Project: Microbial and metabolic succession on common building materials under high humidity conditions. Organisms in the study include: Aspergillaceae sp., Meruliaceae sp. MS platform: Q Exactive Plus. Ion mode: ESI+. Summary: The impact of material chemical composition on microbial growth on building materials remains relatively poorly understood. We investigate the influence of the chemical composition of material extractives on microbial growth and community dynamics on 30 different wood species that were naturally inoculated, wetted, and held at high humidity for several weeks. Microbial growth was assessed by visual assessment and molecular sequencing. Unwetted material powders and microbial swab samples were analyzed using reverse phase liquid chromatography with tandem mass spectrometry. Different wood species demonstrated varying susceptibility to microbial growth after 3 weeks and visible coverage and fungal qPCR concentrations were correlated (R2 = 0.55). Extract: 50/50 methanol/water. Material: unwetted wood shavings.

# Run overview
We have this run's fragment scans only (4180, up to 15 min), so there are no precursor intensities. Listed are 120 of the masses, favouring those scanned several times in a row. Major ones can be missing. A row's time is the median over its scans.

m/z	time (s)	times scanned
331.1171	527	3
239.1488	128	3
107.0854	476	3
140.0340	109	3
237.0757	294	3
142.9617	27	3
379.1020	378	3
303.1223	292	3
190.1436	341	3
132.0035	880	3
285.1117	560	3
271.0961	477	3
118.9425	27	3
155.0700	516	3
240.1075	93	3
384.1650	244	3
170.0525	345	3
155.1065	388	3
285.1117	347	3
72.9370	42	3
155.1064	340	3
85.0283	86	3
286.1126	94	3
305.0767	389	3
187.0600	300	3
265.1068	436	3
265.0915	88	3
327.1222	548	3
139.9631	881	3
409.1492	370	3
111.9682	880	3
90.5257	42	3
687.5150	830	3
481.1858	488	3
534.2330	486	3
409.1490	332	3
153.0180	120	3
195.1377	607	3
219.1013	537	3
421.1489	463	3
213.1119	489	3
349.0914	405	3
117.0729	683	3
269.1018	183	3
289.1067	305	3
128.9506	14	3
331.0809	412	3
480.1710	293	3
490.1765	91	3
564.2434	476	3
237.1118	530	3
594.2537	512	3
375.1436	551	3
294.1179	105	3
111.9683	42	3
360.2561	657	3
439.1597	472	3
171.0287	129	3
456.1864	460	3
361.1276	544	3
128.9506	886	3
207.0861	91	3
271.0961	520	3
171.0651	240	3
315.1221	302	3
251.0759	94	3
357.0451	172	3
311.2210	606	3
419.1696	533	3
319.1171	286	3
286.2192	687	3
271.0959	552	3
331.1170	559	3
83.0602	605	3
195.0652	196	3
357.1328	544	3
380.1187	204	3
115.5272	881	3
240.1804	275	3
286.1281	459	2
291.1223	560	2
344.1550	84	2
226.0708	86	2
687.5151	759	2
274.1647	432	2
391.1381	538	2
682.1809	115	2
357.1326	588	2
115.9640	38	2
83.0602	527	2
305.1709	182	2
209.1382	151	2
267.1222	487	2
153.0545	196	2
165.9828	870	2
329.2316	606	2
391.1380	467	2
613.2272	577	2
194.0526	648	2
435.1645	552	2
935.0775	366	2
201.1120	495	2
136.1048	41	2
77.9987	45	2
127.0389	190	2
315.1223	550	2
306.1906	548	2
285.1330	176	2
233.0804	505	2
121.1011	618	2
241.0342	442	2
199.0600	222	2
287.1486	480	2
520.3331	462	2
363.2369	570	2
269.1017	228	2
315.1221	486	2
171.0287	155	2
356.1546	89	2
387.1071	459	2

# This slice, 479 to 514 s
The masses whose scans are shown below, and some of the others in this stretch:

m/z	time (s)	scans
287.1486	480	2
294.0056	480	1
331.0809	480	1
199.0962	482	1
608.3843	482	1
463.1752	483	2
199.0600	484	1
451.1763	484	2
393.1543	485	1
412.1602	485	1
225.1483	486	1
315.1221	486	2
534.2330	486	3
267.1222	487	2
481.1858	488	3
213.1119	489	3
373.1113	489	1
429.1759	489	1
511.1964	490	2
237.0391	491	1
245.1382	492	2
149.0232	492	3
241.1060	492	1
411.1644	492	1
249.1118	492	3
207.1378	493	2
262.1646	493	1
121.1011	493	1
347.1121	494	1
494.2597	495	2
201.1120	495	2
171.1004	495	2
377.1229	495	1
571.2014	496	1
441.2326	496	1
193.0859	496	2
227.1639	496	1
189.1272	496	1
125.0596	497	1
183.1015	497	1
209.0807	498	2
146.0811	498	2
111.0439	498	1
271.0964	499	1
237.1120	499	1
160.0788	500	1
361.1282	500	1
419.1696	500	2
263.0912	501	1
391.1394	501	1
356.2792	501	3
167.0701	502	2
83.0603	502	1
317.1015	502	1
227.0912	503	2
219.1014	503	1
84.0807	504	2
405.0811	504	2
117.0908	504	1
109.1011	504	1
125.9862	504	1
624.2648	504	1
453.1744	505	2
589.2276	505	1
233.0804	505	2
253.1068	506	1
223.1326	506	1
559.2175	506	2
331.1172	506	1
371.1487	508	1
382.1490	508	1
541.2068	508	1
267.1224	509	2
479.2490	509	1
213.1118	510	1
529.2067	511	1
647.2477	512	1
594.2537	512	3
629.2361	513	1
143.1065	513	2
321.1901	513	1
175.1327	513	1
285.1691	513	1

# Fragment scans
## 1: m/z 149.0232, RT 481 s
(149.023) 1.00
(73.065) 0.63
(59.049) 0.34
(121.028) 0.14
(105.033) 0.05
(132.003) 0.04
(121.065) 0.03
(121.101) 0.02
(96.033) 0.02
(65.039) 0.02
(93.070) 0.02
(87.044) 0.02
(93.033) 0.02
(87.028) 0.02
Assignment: Ion formula C8H5O3+; adduct and structure open. Possibly formed in the source.

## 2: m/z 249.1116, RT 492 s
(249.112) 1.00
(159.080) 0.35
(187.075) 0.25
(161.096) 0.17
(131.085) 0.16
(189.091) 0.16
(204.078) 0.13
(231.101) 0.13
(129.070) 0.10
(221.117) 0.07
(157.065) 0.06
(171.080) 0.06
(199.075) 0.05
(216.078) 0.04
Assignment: Ion formula C14H17O4+; adduct and structure open. Estimated probability 1.00.
Peaks: m/z 129.070 C10H9+ loss of C4H8O4; m/z 131.085 C10H11+ loss of C4H6O4; m/z 157.065 C11H9O+ loss of C3H8O3; m/z 159.080 C11H11O+ loss of C3H6O3; m/z 161.096 C11H13O+ loss of C3H4O3; m/z 171.080 C12H11O+ loss of C2H6O3; m/z 187.075 C12H11O2+ loss of C2H6O2; m/z 189.091 C12H13O2+ loss of C2H4O2; m/z 199.075 C13H11O2+; m/z 204.078 C12H12O3+•; m/z 216.078 C13H12O3+•; m/z 221.117 C13H17O3+ loss of CO; m/z 231.101 C14H15O3+ loss of H2O; m/z 249.112 C14H17O4+ (precursor)

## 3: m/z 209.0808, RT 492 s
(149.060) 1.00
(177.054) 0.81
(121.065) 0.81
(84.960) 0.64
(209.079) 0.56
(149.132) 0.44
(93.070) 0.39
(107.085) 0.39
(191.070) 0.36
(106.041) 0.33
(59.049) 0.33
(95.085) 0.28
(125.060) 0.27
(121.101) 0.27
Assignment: Ion formula C11H13O4+; adduct and structure open. Estimated probability 1.00.
Peaks: m/z 59.049 C3H7O+ loss of C8H6O3; m/z 93.070 C7H9+ loss of C4H4O4; m/z 95.085 C7H11+ loss of C4H2O4; m/z 106.041 C7H6O+•; m/z 107.085 C8H11+ loss of C3H2O4; m/z 121.065 C8H9O+ loss of C3H4O3; m/z 121.101 C9H13+ loss of C2O4; m/z 125.060 C7H9O2+ loss of C4H4O2; m/z 149.060 C9H9O2+ loss of C2H4O2; m/z 177.054 C10H9O3+ loss of CH4O; m/z 191.070 C11H11O3+ loss of H2O; m/z 209.079 C11H13O4+ (precursor)

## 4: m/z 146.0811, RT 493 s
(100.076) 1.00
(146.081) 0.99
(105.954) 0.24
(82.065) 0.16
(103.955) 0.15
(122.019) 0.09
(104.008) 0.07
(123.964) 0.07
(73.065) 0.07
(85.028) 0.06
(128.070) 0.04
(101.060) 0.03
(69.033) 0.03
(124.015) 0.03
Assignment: C6H12NO3+; most likely C6H11NO3 as [M+H]+. No structure assigned. Estimated probability 0.96.
Ranked candidates for C6H11NO3 [M+H]+: CN1CC(O)CC1C(=O)O 0.06; O=C(O)C1CCC(O)CN1 0.06; O=C(O)C1CC(O)CCN1 0.03; not listed 0.85
Peaks: m/z 73.065 C4H9O+ loss of C2H3NO2; m/z 82.065 C5H8N+ loss of CH2O2 + H2O; m/z 85.028 C4H5O2+ loss of C2H7NO; m/z 100.076 C5H10NO+ loss of CH2O2; m/z 146.081 C6H12NO3+ (precursor)

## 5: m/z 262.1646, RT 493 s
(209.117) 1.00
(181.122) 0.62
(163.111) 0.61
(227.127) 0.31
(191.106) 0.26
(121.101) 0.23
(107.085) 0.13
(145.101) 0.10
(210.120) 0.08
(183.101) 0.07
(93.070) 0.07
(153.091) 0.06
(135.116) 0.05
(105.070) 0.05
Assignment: C12H24NO5+; most likely C12H20O5 as [M+NH4]+. No structure assigned. Estimated probability 0.94.
Peaks: m/z 93.070 C7H9+; m/z 105.070 C8H9+; m/z 107.085 C8H11+; m/z 121.101 C9H13+; m/z 135.116 C10H15+; m/z 145.101 C11H13+; m/z 153.091 C9H13O2+; m/z 163.111 C11H15O+; m/z 181.122 C11H17O2+; m/z 183.101 C10H15O3+; m/z 191.106 C12H15O2+; m/z 209.117 C12H17O3+ loss of 2 H2O + NH3; m/z 227.127 C12H19O4+ loss of H2O + NH3

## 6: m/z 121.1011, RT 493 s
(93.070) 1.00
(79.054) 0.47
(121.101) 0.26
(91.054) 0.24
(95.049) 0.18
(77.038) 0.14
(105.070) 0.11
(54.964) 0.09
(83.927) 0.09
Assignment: Ion formula C9H13+; adduct and structure open. Estimated probability 1.00.
Ranked candidates for C9H14O [M+H-H2O]+: 2-methylocta-3,5,7-trien-2-ol, C=CC=CC=CC(C)(C)O 0.06; nona-3,5,7-trien-2-ol, CC=CC=CC=CC(C)O 0.06; 2,6-dimethylhept-5-en-3-yn-2-ol, CC(C)=CC#CC(C)(C)O 0.04; not listed 0.84
Peaks: m/z 77.038 C6H5+ loss of C3H8; m/z 79.054 C6H7+ loss of C3H6; m/z 91.054 C7H7+ loss of C2H6; m/z 93.070 C7H9+ loss of C2H4; m/z 105.070 C8H9+ loss of CH4; m/z 121.101 C9H13+ (precursor)

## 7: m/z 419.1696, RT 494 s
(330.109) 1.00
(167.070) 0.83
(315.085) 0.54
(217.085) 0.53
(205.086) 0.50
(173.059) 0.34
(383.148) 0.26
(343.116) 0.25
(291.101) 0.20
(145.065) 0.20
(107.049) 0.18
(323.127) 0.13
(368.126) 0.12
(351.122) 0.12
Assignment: Tentatively syringaresinol, COc1cc(C2OCC3C(c4cc(OC)c(O)c(OC)c4)OCC23)cc(OC)c1O (C22H26O8, [M+H]+). Estimated probability 0.65.
Ranked candidates for C22H26O8 [M+H]+: syringaresinol, COc1cc(C2OCC3C(c4cc(OC)c(O)c(OC)c4)OCC23)cc(OC)c1O 0.65; not listed 0.35
Peaks: m/z 107.049 C7H7O+; m/z 145.065 C10H9O+; m/z 167.070 C9H11O3+; m/z 173.059 C11H9O2+; m/z 205.086 C12H13O3+; m/z 217.085 C13H13O3+; m/z 291.101 C19H15O3+; m/z 315.085 C17H15O6+ loss of C5H12O2; m/z 323.127 C20H19O4+; m/z 330.109 C18H18O6+•; m/z 343.116 C19H19O6+ loss of C3H8O2; m/z 351.122 C21H19O5+; m/z 368.126 C21H20O6+•; m/z 383.148 C22H23O6+ loss of 2 H2O

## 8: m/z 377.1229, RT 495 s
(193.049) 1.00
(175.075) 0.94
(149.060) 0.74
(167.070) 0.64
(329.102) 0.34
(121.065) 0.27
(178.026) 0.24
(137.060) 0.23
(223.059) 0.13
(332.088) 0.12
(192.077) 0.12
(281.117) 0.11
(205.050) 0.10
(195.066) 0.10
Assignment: C19H21O8+; most likely C19H20O8 as [M+H]+. No structure assigned. Estimated probability 0.80.
Peaks: m/z 121.065 C8H9O+; m/z 137.060 C8H9O2+; m/z 149.060 C9H9O2+; m/z 167.070 C9H11O3+; m/z 175.075 C11H11O2+; m/z 178.026 C9H6O4+•; m/z 192.077 C11H12O3+•; m/z 193.049 C10H9O4+ loss of C9H12O4; m/z 223.059 C11H11O5+ loss of C8H10O3; m/z 281.117 C18H17O3+ loss of CH4O5; m/z 329.102 C18H17O6+ loss of CH4O2; m/z 332.088 C17H16O7+•

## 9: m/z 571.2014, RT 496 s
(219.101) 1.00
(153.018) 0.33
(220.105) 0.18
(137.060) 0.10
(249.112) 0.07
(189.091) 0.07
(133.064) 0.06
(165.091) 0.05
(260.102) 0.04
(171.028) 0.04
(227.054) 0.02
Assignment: Ion formula C26H35O14+; adduct and structure open. Estimated probability 0.99.
Peaks: m/z 133.064 C9H9O+; m/z 137.060 C8H9O2+; m/z 153.018 C7H5O4+; m/z 165.091 C10H13O2+; m/z 171.028 C7H7O5+; m/z 189.091 C12H13O2+; m/z 219.101 C13H15O3+; m/z 249.112 C14H17O4+

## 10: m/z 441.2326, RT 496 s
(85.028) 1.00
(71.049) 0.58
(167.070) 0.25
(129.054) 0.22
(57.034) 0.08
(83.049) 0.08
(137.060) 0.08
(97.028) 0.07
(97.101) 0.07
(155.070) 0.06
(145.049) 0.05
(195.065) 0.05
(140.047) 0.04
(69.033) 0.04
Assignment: C19H37O11+; most likely C19H36O11 as [M+H]+. No structure assigned. Estimated probability 0.77.
Peaks: m/z 57.034 C3H5O+; m/z 69.033 C4H5O+; m/z 71.049 C4H7O+; m/z 83.049 C5H7O+; m/z 85.028 C4H5O2+; m/z 97.028 C5H5O2+; m/z 97.101 C7H13+; m/z 129.054 C6H9O3+; m/z 137.060 C8H9O2+; m/z 145.049 C6H9O4+; m/z 155.070 C8H11O3+; m/z 167.070 C9H11O3+; m/z 195.065 C10H11O4+

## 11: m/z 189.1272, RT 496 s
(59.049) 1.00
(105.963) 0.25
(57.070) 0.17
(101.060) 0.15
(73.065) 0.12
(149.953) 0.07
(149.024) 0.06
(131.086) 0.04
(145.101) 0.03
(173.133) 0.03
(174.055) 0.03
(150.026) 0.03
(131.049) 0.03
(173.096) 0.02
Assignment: C13H17O+; most likely C13H16O as [M+H]+. No structure assigned. Estimated probability 0.84.
Ranked candidates for C13H16O [M+H]+: 2-methyl-5-[2-(4-methylcyclopenta-1,3-dien-1-yl)ethyl]furan, CC1=CC=C(CCc2ccc(C)o2)C1 0.13; [1-(2-propen-1-yloxy)-3-buten-1-yl]Benzene, C=CCOC(CC=C)c1ccccc1 0.04; not listed 0.83
Peaks: m/z 57.070 C4H9+ loss of C9H8O; m/z 59.049 C3H7O+ loss of C10H10; m/z 73.065 C4H9O+ loss of C9H8; m/z 131.086 C10H11+ loss of C3H6O

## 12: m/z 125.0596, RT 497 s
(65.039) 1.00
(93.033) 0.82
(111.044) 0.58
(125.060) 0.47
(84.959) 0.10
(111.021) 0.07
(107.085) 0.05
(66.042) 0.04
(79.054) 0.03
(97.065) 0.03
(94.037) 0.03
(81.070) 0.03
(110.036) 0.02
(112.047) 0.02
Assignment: Ion formula C7H9O2+; adduct and structure open. Possibly formed in the source. Estimated probability 1.00.
Peaks: m/z 65.039 C5H5+ loss of C2H4O2; m/z 93.033 C6H5O+ loss of CH4O; m/z 111.044 C6H7O2+ loss of CH2; m/z 125.060 C7H9O2+ (precursor)

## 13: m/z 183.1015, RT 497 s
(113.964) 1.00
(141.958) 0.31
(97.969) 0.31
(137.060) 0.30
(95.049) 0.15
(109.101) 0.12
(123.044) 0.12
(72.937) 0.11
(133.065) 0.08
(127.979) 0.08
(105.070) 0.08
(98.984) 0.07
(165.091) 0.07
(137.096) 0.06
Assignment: Tentative composition C10H15O3+. Much of the strong signal is not assigned to this ion.

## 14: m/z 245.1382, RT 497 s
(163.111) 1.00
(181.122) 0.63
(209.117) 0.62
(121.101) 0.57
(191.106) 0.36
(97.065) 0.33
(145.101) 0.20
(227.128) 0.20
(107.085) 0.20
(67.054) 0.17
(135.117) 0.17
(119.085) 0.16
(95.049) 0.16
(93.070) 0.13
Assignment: Comes out with scan 5, and together they fit one molecule, C12H20O5, as [M+NH4]+ there and [M+H]+ here. That would make the ion C12H21O5+.
Peaks: m/z 67.054 C5H7+ loss of C7H14O5; m/z 93.070 C7H9+ loss of C5H12O5; m/z 95.049 C6H7O+ loss of C6H14O4; m/z 97.065 C6H9O+ loss of C6H12O4; m/z 107.085 C8H11+ loss of C4H10O5; m/z 119.085 C9H11+; m/z 121.101 C9H13+ loss of C3H8O5; m/z 135.117 C10H15+ loss of C2H6O5; m/z 145.101 C11H13+; m/z 163.111 C11H15O+; m/z 181.122 C11H17O2+ loss of CH2O2 + H2O; m/z 191.106 C12H15O2+ loss of 3 H2O; m/z 209.117 C12H17O3+ loss of 2 H2O; m/z 227.128 C12H19O4+ loss of H2O

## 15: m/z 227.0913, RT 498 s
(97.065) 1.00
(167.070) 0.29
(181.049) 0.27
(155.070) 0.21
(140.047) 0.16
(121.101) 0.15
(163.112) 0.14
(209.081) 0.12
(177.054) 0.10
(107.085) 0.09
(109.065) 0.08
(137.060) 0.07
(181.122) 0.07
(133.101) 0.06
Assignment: Ion formula C11H15O5+; adduct and structure open. Estimated probability 1.00.
Peaks: m/z 97.065 C6H9O+ loss of C5H6O4; m/z 107.085 C8H11+ loss of C3H4O5; m/z 109.065 C7H9O+ loss of C4H6O4; m/z 121.101 C9H13+ loss of C2H2O5; m/z 137.060 C8H9O2+ loss of C3H6O3; m/z 140.047 C7H8O3+•; m/z 155.070 C8H11O3+ loss of C3H4O2; m/z 167.070 C9H11O3+ loss of C2H4O2; m/z 177.054 C10H9O3+; m/z 181.049 C9H9O4+ loss of C2H6O; m/z 209.081 C11H13O4+ loss of H2O

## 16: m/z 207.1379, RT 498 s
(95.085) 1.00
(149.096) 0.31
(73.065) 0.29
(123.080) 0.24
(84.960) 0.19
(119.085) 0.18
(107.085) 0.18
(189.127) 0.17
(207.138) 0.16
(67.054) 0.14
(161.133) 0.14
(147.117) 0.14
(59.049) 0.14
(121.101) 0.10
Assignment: Ion formula C13H19O2+; adduct and structure open. Estimated probability 1.00.
Peaks: m/z 59.049 C3H7O+ loss of C10H12O; m/z 67.054 C5H7+ loss of C8H12O2; m/z 73.065 C4H9O+ loss of C9H10O; m/z 95.085 C7H11+ loss of C6H8O2; m/z 107.085 C8H11+ loss of C5H8O2; m/z 119.085 C9H11+ loss of C4H8O2; m/z 121.101 C9H13+ loss of C4H6O2; m/z 123.080 C8H11O+ loss of C5H8O; m/z 147.117 C11H15+ loss of C2H4O2; m/z 149.096 C10H13O+ loss of C3H6O; m/z 161.133 C12H17+ loss of CH2O2; m/z 189.127 C13H17O+ loss of H2O; m/z 207.138 C13H19O2+ (precursor)

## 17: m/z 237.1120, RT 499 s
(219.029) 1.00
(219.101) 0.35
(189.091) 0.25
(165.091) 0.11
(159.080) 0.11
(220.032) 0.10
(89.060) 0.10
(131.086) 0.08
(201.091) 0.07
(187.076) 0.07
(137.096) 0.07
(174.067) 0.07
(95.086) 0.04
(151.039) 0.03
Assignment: C13H17O4+; most likely C13H16O4 as [M+H]+. No structure assigned. Much of the strong signal is not assigned to this ion.

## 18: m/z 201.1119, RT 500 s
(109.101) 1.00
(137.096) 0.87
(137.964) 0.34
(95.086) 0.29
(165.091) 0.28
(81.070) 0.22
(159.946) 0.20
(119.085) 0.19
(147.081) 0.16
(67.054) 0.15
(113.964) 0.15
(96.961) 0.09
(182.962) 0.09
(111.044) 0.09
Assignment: Ion formula C10H17O4+; adduct and structure open. Estimated probability 1.00.
Peaks: m/z 67.054 C5H7+ loss of C5H10O4; m/z 81.070 C6H9+ loss of C4H8O4; m/z 95.086 C7H11+ loss of C3H6O4; m/z 109.101 C8H13+ loss of C2H4O4; m/z 111.044 C6H7O2+ loss of C4H10O2; m/z 119.085 C9H11+; m/z 137.096 C9H13O+ loss of CH2O2 + H2O; m/z 147.081 C10H11O+ loss of 3 H2O; m/z 165.091 C10H13O2+ loss of 2 H2O

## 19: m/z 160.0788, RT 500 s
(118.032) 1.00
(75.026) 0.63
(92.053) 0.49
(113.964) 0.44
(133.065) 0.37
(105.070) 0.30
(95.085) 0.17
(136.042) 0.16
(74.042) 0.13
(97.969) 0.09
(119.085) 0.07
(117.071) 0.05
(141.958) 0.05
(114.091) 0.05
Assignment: Losses from the precursor: C3H6 to 118.032. Fragments with one fitting formula: 95.085 C7H11+. Tentative formulas, best first: C7H14NOS+, score 0.42.

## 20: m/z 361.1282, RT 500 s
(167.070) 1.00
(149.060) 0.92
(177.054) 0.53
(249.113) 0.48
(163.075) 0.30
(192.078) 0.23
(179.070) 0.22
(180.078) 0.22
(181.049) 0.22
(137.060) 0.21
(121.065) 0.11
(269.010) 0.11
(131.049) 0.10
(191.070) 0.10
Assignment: C19H21O7+; most likely C19H20O7 as [M+H]+. No structure assigned. Estimated probability 0.83.
Peaks: m/z 121.065 C8H9O+; m/z 131.049 C9H7O+; m/z 137.060 C8H9O2+; m/z 149.060 C9H9O2+; m/z 163.075 C10H11O2+ loss of C9H10O5; m/z 167.070 C9H11O3+ loss of C10H10O4; m/z 177.054 C10H9O3+ loss of C9H12O4; m/z 179.070 C10H11O3+ loss of C9H10O4; m/z 180.078 C10H12O3+•; m/z 181.049 C9H9O4+ loss of C10H12O3; m/z 191.070 C11H11O3+ loss of C8H10O4; m/z 192.078 C11H12O3+•; m/z 249.113 C14H17O4+ loss of C5H4O3

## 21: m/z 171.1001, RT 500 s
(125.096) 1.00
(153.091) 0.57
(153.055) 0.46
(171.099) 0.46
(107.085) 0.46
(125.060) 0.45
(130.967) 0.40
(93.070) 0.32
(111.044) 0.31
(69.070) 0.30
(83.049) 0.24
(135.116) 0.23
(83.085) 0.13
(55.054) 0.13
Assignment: Losses from the precursor: H2O to 153.091. Fragments with one fitting formula: 125.096 C8H13O+, 125.060 C7H9O2+, 111.044 C6H7O2+, 107.085 C8H11+, 93.070 C7H9+, 83.085 C6H11+, 83.049 C5H7O+, 69.070 C5H9+, 55.054 C4H7+.

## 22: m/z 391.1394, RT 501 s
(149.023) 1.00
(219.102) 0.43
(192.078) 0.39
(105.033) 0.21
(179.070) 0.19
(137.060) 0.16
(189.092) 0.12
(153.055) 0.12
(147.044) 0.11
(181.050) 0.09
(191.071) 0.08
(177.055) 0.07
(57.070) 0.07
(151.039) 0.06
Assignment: C20H23O8+; most likely C20H22O8 as [M+H]+. No structure assigned. Estimated probability 0.91.
Peaks: m/z 57.070 C4H9+; m/z 105.033 C7H5O+; m/z 137.060 C8H9O2+; m/z 147.044 C9H7O2+; m/z 149.023 C8H5O3+; m/z 151.039 C8H7O3+; m/z 153.055 C8H9O3+; m/z 177.055 C10H9O3+; m/z 179.070 C10H11O3+; m/z 181.050 C9H9O4+; m/z 191.071 C11H11O3+; m/z 192.078 C11H12O3+•; m/z 219.102 C13H15O3+ loss of C7H8O5

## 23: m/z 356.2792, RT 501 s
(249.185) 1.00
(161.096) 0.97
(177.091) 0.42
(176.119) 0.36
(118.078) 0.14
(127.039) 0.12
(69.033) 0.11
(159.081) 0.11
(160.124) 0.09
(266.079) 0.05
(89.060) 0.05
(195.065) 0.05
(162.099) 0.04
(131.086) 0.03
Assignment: Tentative composition C20H38NO4+. Estimated probability 0.78.
Peaks: m/z 69.033 C4H5O+; m/z 118.078 C9H10+•; m/z 127.039 C6H7O3+; m/z 159.081 C11H11O+; m/z 161.096 C11H13O+; m/z 176.119 C12H16O+•; m/z 177.091 C11H13O2+

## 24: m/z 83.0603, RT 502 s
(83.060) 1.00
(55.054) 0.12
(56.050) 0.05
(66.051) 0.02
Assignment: C4H7N2+; most likely C4H6N2 as [M+H]+. No structure assigned.

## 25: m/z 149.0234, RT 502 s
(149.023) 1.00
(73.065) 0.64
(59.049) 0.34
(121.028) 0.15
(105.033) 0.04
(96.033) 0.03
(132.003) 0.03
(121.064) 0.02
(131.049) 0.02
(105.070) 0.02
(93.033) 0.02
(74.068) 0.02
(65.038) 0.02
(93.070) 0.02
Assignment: Tentative composition C8H5O3+. Possibly formed in the source.

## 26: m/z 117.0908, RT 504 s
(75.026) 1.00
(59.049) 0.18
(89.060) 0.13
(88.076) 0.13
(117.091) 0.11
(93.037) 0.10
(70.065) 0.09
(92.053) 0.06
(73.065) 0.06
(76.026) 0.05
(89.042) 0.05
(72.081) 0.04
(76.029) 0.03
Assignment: Tentative composition C6H13O2+. This spectrum alone may not be enough to confirm it. Much of the strong signal is not assigned to this ion.

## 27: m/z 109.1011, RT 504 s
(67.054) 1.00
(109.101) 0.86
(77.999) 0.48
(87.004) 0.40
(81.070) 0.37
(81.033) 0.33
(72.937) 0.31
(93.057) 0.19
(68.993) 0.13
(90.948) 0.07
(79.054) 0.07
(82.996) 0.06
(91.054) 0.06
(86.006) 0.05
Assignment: Tentative composition C8H13+.

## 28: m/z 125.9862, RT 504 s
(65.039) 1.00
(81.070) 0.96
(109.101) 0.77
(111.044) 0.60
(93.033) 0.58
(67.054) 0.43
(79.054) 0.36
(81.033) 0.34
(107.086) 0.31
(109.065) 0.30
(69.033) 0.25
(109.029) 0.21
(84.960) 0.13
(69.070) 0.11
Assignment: Not annotated.

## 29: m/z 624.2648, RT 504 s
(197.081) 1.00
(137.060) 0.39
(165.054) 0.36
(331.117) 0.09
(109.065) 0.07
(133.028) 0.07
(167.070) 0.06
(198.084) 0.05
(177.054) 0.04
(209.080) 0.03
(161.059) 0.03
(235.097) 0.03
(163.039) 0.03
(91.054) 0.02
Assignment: C30H42NO13+; most likely C30H38O13 as [M+NH4]+. No structure assigned. Estimated probability 0.99.
Peaks: m/z 109.065 C7H9O+; m/z 133.028 C8H5O2+; m/z 137.060 C8H9O2+; m/z 165.054 C9H9O3+; m/z 167.070 C9H11O3+; m/z 197.081 C10H13O4+; m/z 331.117 C18H19O6+

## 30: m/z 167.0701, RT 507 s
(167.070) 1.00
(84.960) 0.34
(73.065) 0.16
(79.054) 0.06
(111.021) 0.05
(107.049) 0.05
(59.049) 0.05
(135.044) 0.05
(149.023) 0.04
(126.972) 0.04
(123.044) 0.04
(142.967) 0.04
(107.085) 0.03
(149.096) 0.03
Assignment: Ion formula C9H11O3+; adduct and structure open. Possibly formed in the source.

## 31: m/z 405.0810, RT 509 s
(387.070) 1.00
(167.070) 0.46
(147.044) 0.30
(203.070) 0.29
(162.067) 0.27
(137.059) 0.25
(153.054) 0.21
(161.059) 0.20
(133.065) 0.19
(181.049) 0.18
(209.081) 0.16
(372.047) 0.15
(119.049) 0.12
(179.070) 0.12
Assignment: Ion formula C19H17O10+; adduct and structure open. Estimated probability 0.96.
Peaks: m/z 119.049 C8H7O+; m/z 133.065 C9H9O+; m/z 137.059 C8H9O2+; m/z 147.044 C9H7O2+; m/z 153.054 C8H9O3+; m/z 161.059 C10H9O2+; m/z 162.067 C10H10O2+•; m/z 167.070 C9H11O3+; m/z 179.070 C10H11O3+; m/z 181.049 C9H9O4+; m/z 203.070 C12H11O3+; m/z 209.081 C11H13O4+ loss of C8H4O6; m/z 372.047 C18H12O9+•; m/z 387.070 C19H15O9+ loss of H2O

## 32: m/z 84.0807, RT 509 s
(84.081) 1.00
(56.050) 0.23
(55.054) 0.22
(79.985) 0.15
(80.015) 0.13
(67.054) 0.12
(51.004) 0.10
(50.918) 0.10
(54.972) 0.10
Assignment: Ion formula C5H10N+; adduct and structure open.

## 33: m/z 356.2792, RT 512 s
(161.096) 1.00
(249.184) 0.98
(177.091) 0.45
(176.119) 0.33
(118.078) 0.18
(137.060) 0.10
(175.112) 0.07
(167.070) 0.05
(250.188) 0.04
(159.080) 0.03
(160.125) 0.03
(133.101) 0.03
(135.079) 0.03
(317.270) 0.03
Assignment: Tentatively 1,4-bis(2-tert-butylperoxypropan-2-yl)benzene, CC(C)(C)OOC(C)(C)c1ccc(C(C)(C)OOC(C)(C)C)cc1 (C20H34O4, [M+NH4]+). Estimated probability 0.56.
Ranked candidates for C20H34O4 [M+NH4]+: 1,4-bis(2-tert-butylperoxypropan-2-yl)benzene, CC(C)(C)OOC(C)(C)c1ccc(C(C)(C)OOC(C)(C)C)cc1 0.56; not listed 0.44
Peaks: m/z 118.078 C9H10+•; m/z 137.060 C8H9O2+; m/z 161.096 C11H13O+; m/z 167.070 C9H11O3+; m/z 175.112 C12H15O+; m/z 176.119 C12H16O+•; m/z 177.091 C11H13O2+

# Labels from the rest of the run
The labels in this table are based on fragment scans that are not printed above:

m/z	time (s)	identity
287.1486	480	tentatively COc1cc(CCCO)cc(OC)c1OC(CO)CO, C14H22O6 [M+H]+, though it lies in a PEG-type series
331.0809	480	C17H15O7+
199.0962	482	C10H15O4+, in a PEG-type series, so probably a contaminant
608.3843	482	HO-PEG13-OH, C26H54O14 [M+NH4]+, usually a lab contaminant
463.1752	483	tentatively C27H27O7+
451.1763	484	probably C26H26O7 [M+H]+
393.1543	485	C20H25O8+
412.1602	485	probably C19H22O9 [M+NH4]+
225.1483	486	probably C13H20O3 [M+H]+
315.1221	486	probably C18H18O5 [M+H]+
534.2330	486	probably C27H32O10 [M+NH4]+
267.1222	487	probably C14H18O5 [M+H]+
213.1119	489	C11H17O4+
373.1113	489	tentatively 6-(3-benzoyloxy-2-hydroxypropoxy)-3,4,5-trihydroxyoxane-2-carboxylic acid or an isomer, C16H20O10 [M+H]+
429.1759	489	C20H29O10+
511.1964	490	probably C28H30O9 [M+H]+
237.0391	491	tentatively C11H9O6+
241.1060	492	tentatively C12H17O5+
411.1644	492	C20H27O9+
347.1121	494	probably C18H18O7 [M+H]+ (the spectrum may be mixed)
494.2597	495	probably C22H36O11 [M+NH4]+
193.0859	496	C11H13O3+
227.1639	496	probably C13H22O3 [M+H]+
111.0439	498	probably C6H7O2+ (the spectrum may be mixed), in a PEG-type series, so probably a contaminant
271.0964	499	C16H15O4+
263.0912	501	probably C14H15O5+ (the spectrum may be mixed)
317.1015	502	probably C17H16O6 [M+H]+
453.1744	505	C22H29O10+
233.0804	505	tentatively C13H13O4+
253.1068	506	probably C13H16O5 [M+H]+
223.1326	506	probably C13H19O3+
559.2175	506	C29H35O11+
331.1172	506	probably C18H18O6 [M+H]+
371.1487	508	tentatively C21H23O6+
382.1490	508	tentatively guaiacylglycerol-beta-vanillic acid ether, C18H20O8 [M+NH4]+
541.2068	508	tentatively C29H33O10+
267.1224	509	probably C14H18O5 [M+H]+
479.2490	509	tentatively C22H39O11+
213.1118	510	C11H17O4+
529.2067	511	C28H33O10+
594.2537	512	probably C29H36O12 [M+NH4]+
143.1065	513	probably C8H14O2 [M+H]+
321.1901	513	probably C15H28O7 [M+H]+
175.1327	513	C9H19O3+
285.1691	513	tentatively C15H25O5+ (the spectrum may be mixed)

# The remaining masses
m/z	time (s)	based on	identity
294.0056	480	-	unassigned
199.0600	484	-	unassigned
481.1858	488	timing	probably [M+H-2H2O]+ of the molecule that gives 534.2330 (C27H32O10)
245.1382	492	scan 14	probably C12H20O5 [M+H]+
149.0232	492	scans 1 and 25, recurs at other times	probably C8H5O3+ (perhaps background, or a peak's tail)
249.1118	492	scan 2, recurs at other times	C14H17O4+ (perhaps background, or a peak's tail)
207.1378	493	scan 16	C13H19O2+
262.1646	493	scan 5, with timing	probably [M+NH4]+ of the molecule that gives 245.1382 (C12H20O5)
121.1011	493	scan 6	C9H13+
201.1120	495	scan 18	C10H17O4+
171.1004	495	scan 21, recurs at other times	unassigned (perhaps background, or a peak's tail)
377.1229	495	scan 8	probably C19H20O8 [M+H]+
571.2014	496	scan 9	C26H35O14+
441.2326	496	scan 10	probably C19H36O11 [M+H]+
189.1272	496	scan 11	probably C13H16O [M+H]+
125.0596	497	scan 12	C7H9O2+
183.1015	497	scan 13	tentatively C10H15O3+ (the spectrum may be mixed)
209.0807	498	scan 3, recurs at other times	C11H13O4+ (perhaps background, or a peak's tail)
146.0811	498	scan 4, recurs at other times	probably C6H11NO3 [M+H]+ (perhaps background, or a peak's tail)
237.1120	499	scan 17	probably C13H16O4 [M+H]+ (the spectrum may be mixed)
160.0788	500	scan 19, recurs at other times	unassigned (perhaps background, or a peak's tail)
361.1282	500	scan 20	probably C19H20O7 [M+H]+
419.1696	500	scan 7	tentatively syringaresinol, C22H26O8 [M+H]+
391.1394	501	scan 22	probably C20H22O8 [M+H]+
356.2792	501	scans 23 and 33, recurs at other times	tentatively 1,4-bis(2-tert-butylperoxypropan-2-yl)benzene, C20H34O4 [M+NH4]+, usually a lab contaminant (perhaps background, or a peak's tail)
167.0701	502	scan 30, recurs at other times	probably C9H11O3+ (perhaps background, or a peak's tail)
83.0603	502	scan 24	probably C4H6N2 [M+H]+
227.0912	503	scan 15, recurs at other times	C11H15O5+ (perhaps background, or a peak's tail)
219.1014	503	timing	probably [M+H-H2O]+ of the molecule that gives 237.1120 (C13H16O4)
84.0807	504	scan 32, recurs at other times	probably C5H10N+ (perhaps background, or a peak's tail)
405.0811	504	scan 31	C19H17O10+
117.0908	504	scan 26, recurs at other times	tentatively C6H13O2+ (the spectrum may be mixed) (perhaps background, or a peak's tail)
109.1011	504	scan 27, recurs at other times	tentatively C8H13+ (perhaps background, or a peak's tail)
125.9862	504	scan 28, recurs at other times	unassigned (perhaps background, or a peak's tail)
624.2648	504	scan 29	probably C30H38O13 [M+NH4]+
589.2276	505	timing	probably [M+H-H2O]+ of the molecule that gives 624.2648 (C30H38O13)
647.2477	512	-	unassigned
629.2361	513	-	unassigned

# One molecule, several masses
- At 486 s, 2 masses probably come from one molecule, C27H32O10: 534.2330 [M+NH4]+ and 481.1858 [M+H-2H2O]+.
- At 492 s, 2 masses probably come from one molecule, C12H20O5: 245.1382 [M+H]+ and 262.1646 [M+NH4]+.
- At 499 s, 2 masses probably come from one molecule, C13H16O4: 237.1120 [M+H]+ and 219.1014 [M+H-H2O]+.
- At 504 s, 2 masses probably come from one molecule, C30H38O13: 624.2648 [M+NH4]+ and 589.2276 [M+H-H2O]+.